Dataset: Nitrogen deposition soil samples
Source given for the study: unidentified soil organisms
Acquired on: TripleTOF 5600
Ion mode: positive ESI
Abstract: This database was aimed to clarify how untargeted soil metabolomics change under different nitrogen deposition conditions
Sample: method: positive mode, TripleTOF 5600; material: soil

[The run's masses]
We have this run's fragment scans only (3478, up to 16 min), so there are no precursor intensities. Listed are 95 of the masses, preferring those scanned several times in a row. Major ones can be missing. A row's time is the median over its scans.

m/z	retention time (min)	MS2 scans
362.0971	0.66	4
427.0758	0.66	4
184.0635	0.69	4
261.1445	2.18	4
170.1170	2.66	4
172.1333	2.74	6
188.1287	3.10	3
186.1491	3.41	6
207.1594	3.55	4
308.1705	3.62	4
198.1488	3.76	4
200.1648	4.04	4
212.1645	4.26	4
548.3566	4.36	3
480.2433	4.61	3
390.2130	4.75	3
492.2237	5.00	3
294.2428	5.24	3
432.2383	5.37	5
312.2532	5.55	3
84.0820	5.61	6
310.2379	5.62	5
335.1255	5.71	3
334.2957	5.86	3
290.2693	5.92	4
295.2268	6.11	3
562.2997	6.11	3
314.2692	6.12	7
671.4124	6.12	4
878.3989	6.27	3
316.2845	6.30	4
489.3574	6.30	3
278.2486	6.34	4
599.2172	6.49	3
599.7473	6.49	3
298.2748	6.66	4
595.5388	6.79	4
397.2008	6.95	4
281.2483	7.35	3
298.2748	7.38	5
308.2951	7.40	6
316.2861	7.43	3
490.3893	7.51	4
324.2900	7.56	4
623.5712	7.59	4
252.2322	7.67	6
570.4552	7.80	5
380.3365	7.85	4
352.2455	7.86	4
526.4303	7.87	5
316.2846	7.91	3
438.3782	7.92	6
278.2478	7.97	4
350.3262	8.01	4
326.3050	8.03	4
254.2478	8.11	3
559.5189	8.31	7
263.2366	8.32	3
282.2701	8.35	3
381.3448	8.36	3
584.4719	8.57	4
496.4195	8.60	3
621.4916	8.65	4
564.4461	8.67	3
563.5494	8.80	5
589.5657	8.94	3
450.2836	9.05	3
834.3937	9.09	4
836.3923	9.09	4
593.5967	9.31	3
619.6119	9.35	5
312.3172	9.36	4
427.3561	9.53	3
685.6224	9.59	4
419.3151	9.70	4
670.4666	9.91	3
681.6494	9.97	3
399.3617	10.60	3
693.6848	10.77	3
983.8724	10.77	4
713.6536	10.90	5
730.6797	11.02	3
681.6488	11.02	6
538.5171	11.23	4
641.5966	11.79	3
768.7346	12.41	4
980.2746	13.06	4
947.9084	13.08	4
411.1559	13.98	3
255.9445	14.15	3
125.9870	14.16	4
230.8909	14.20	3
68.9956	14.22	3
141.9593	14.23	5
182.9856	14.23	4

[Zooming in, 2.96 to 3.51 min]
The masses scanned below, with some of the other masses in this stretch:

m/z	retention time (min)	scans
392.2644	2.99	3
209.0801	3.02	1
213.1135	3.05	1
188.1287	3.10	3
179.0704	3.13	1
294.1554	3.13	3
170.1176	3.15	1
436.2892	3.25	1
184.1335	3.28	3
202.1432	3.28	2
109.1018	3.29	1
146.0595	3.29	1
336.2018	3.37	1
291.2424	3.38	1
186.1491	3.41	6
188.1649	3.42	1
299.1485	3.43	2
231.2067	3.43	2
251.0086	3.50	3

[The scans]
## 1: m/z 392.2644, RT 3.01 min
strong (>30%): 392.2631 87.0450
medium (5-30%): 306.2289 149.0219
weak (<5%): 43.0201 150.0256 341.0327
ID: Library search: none. Tentative formulas, best first: C19H38NO7+ 0.55. Low-mass fragments fit 87.0450 C4H7O2+.

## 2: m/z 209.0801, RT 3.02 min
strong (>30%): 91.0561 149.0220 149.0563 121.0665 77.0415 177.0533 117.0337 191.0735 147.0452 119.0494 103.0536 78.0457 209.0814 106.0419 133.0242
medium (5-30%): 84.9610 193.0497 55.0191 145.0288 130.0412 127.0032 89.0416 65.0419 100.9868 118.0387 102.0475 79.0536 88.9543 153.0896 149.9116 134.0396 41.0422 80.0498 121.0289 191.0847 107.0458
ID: Assigned ions: 177.0533 C10H9O3+, 149.0220 C8H5O3+, 121.0665 C8H9O+, 117.0337 C8H5O+. Composition C11H13O4+; not identified further. Confidence 0.99.

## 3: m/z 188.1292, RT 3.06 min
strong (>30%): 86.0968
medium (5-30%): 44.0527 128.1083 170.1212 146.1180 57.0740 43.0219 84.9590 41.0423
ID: Ion C9H18NO3+, likely [M+H]+ of C9H17NO3; structure open. Confidence 1.00. Likely class: Carboxylic acids and derivatives.
Chance of each structure for C9H17NO3 [M+H]+:
- 3-[acetyl(butyl)amino]propanoic acid, CCCCN(CCC(=O)O)C(C)=O, p=0.46
- other, p=0.54

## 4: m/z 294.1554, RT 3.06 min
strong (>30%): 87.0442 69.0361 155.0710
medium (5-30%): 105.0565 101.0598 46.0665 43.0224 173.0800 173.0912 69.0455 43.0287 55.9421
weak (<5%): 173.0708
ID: Composition C12H24NO7+; not identified further. Confidence 1.00.

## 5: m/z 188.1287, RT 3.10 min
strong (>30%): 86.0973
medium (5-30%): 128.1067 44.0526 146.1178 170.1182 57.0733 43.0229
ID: Ion C9H18NO3+, likely [M+H]+ of C9H17NO3; structure open. Confidence 1.00. Likely class: Carboxylic acids and derivatives.
Chance of each structure for C9H17NO3 [M+H]+:
- 3-[acetyl(butyl)amino]propanoic acid, CCCCN(CCC(=O)O)C(C)=O, p=0.46
- other, p=0.54

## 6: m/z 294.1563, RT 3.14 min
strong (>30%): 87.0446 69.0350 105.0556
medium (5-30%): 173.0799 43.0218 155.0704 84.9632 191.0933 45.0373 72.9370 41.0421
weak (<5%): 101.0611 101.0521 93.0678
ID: Peaks explained: 105.0556 C4H9O3+, 87.0446 C4H7O2+, 69.0350 C4H5O+. [M+NH4]+ of C12H20O7; best candidate, uncertain: 3R-[3R-(3R-Hydroxybutyryloxy)-butyryloxy)buteric acid, CC(O)CC(=O)OC(C)CC(=O)OC(C)CC(=O)O. Confidence 0.68.
Chance of each structure for C12H20O7 [M+NH4]+:
- 3R-[3R-(3R-Hydroxybutyryloxy)-butyryloxy)buteric acid, CC(O)CC(=O)OC(C)CC(=O)OC(C)CC(=O)O, p=0.68
- 2-[3-(4-hydroxybutanoyloxy)butanoyloxy]butanoic acid, CCC(OC(=O)CC(C)OC(=O)CCCO)C(=O)O, p=0.04
- other, p=0.28

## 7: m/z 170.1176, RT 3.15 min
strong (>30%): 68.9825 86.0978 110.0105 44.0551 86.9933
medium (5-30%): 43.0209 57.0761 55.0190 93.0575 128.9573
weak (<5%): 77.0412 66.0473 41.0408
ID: Fragments: 86.0978 C5H12N+, 55.0190 C3H3O+. Ion C9H16NO2+, likely [M+H]+ of C9H15NO2; structure open. Some main peaks are unassigned, so the spectrum may be mixed.

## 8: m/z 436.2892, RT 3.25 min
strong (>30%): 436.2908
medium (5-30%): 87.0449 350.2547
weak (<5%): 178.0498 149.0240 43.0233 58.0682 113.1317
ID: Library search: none. Tentative formulas, best first: C21H42NO8+ 0.46; C25H42NO3S+ 0.13. Low-mass fragments fit 87.0449 C4H7O2+.

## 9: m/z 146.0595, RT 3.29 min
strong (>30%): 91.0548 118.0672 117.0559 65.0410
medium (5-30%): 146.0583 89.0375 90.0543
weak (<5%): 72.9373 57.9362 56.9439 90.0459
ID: Composition C9H8NO+; not identified further. This scan alone may not settle the call. Confidence 0.97.

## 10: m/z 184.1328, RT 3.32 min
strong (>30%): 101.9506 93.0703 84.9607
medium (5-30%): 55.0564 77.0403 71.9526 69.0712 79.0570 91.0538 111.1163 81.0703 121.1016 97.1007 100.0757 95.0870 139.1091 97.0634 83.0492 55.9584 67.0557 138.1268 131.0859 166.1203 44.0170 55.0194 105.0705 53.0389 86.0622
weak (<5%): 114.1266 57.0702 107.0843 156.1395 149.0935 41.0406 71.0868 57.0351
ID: Fragment formulas: 93.0703 C7H9+, 77.0403 C6H5+, 69.0712 C5H9+. Composition C10H18NO2+; not identified further. Some main peaks are unassigned, so the spectrum may be mixed.

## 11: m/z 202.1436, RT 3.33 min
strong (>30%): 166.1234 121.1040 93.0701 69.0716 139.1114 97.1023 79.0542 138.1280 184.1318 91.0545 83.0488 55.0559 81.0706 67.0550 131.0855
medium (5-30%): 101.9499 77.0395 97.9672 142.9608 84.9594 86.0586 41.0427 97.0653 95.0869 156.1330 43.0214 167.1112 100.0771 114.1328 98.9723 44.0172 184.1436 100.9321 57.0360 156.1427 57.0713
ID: Fragment formulas: 166.1234 C10H16NO+, 139.1114 C9H15O+, 97.1023 C7H13+, 93.0701 C7H9+, 79.0542 C6H7+, 69.0716 C5H9+. Ion C10H20NO3+, likely [M+H]+ of C10H19NO3; structure open. Confidence 0.98. Likely class: Fatty Acyls.
Chance of each structure for C10H19NO3 [M+H]+:
- 10-amino-10-oxodecanoic acid, NC(=O)CCCCCCCCC(=O)O, p=0.35
- other, p=0.65

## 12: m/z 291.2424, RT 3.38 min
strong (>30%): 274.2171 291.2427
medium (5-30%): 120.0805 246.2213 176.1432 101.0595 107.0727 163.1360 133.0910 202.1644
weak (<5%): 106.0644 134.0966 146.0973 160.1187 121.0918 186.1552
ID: Ion C18H31N2O+, likely [M+H]+ of C18H30N2O; structure open. Confidence 0.74. Likely class: Pyridines and derivatives.

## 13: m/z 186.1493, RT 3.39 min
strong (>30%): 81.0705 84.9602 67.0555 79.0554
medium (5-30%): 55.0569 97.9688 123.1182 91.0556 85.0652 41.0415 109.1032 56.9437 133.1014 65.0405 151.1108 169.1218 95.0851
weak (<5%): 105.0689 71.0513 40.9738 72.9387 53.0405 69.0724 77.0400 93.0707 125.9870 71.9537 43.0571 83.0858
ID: Fragment formulas: 123.1182 C9H15+, 91.0556 C7H7+, 85.0652 C5H9O+, 81.0705 C6H9+, 79.0554 C6H7+, 67.0555 C5H7+. Composition C10H20NO2+; not identified further. Confidence 1.00.

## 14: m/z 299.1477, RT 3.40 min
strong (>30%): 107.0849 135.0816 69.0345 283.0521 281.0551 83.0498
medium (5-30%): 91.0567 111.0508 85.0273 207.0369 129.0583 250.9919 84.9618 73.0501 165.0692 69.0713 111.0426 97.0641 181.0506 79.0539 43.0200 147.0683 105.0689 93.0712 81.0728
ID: Ion C15H23O6+, likely [M+H]+ of C15H22O6; structure open. Confidence 0.91.
Chance of each structure for C15H22O6 [M+H]+:
- Cc1ccc(C2OC(CO)C(O)C(C(O)CO)O2)cc1C, p=0.18
- Cc1ccc(C2OCC(O)C(C(O)C(O)CO)O2)cc1C, p=0.04
- other, p=0.78

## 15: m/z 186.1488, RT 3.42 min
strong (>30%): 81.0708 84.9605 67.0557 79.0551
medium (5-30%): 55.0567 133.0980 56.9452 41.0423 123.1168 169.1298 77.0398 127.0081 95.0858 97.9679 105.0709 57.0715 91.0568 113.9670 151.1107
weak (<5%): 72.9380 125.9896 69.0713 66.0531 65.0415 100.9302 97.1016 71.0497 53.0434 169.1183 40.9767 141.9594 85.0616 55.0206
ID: Composition C10H20NO2+; not identified further. Confidence 1.00.

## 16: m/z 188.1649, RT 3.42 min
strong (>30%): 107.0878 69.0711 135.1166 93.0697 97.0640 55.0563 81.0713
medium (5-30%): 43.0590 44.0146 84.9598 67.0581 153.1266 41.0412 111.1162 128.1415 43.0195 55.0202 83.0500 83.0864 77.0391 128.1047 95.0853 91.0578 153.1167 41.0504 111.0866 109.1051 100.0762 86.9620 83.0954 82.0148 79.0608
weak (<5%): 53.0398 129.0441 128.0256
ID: Fragment formulas: 135.1166 C10H15+, 69.0711 C5H9+. Ion C10H22NO2+, likely [M+H]+ of C10H21NO2; structure open. Confidence 0.96.

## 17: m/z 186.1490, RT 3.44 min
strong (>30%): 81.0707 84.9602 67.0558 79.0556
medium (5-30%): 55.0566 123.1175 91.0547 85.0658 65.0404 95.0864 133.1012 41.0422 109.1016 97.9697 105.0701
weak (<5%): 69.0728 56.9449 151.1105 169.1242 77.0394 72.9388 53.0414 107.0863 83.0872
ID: Composition C10H20NO2+; not identified further. Confidence 1.00.

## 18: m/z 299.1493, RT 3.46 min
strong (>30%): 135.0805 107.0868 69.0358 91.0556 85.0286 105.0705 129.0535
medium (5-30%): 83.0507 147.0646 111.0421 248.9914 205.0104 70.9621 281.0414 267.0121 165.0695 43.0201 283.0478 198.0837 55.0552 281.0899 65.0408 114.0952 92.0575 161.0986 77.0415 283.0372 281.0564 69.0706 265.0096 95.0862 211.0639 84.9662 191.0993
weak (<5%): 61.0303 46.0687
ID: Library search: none. Formula: undetermined. Low-mass fragments fit 107.0868 C8H11+, 105.0705 C8H9+, 83.0507 C5H7O+, 69.0706 C5H9+, 55.0552 C4H7+.

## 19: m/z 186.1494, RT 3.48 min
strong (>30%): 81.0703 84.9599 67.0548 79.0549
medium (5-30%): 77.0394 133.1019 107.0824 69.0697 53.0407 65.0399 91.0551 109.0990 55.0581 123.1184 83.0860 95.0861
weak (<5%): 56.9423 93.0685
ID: Composition C10H20NO2+; not identified further. Confidence 1.00.

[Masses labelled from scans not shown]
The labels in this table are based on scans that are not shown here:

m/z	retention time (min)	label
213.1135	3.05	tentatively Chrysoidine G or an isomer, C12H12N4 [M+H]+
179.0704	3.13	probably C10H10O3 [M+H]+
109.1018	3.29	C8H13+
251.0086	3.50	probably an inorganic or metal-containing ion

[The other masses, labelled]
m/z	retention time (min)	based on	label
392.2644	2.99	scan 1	unlabelled
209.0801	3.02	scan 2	C11H13O4+
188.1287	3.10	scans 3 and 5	probably C9H17NO3 [M+H]+
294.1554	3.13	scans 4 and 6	tentatively 3R-[3R-(3R-Hydroxybutyryloxy)-butyryloxy)buteric acid, C12H20O7 [M+NH4]+
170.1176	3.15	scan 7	probably C9H15NO2 [M+H]+ (the spectrum may be mixed)
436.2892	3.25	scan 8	unlabelled
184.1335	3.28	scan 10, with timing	probably [M+H-H2O]+ of the molecule that gives 202.1432 (C10H19NO3)
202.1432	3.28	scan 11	probably C10H19NO3 [M+H]+
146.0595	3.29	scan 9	probably C9H8NO+
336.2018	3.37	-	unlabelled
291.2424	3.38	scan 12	probably C18H30N2O [M+H]+
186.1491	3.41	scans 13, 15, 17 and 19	C10H20NO2+
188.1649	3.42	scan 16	probably C10H21NO2 [M+H]+
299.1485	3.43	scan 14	probably C15H22O6 [M+H]+
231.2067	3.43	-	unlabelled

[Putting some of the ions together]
- At 3.28 min, 2 masses probably come from one molecule, C10H19NO3: 202.1432 [M+H]+ and 184.1335 [M+H-H2O]+.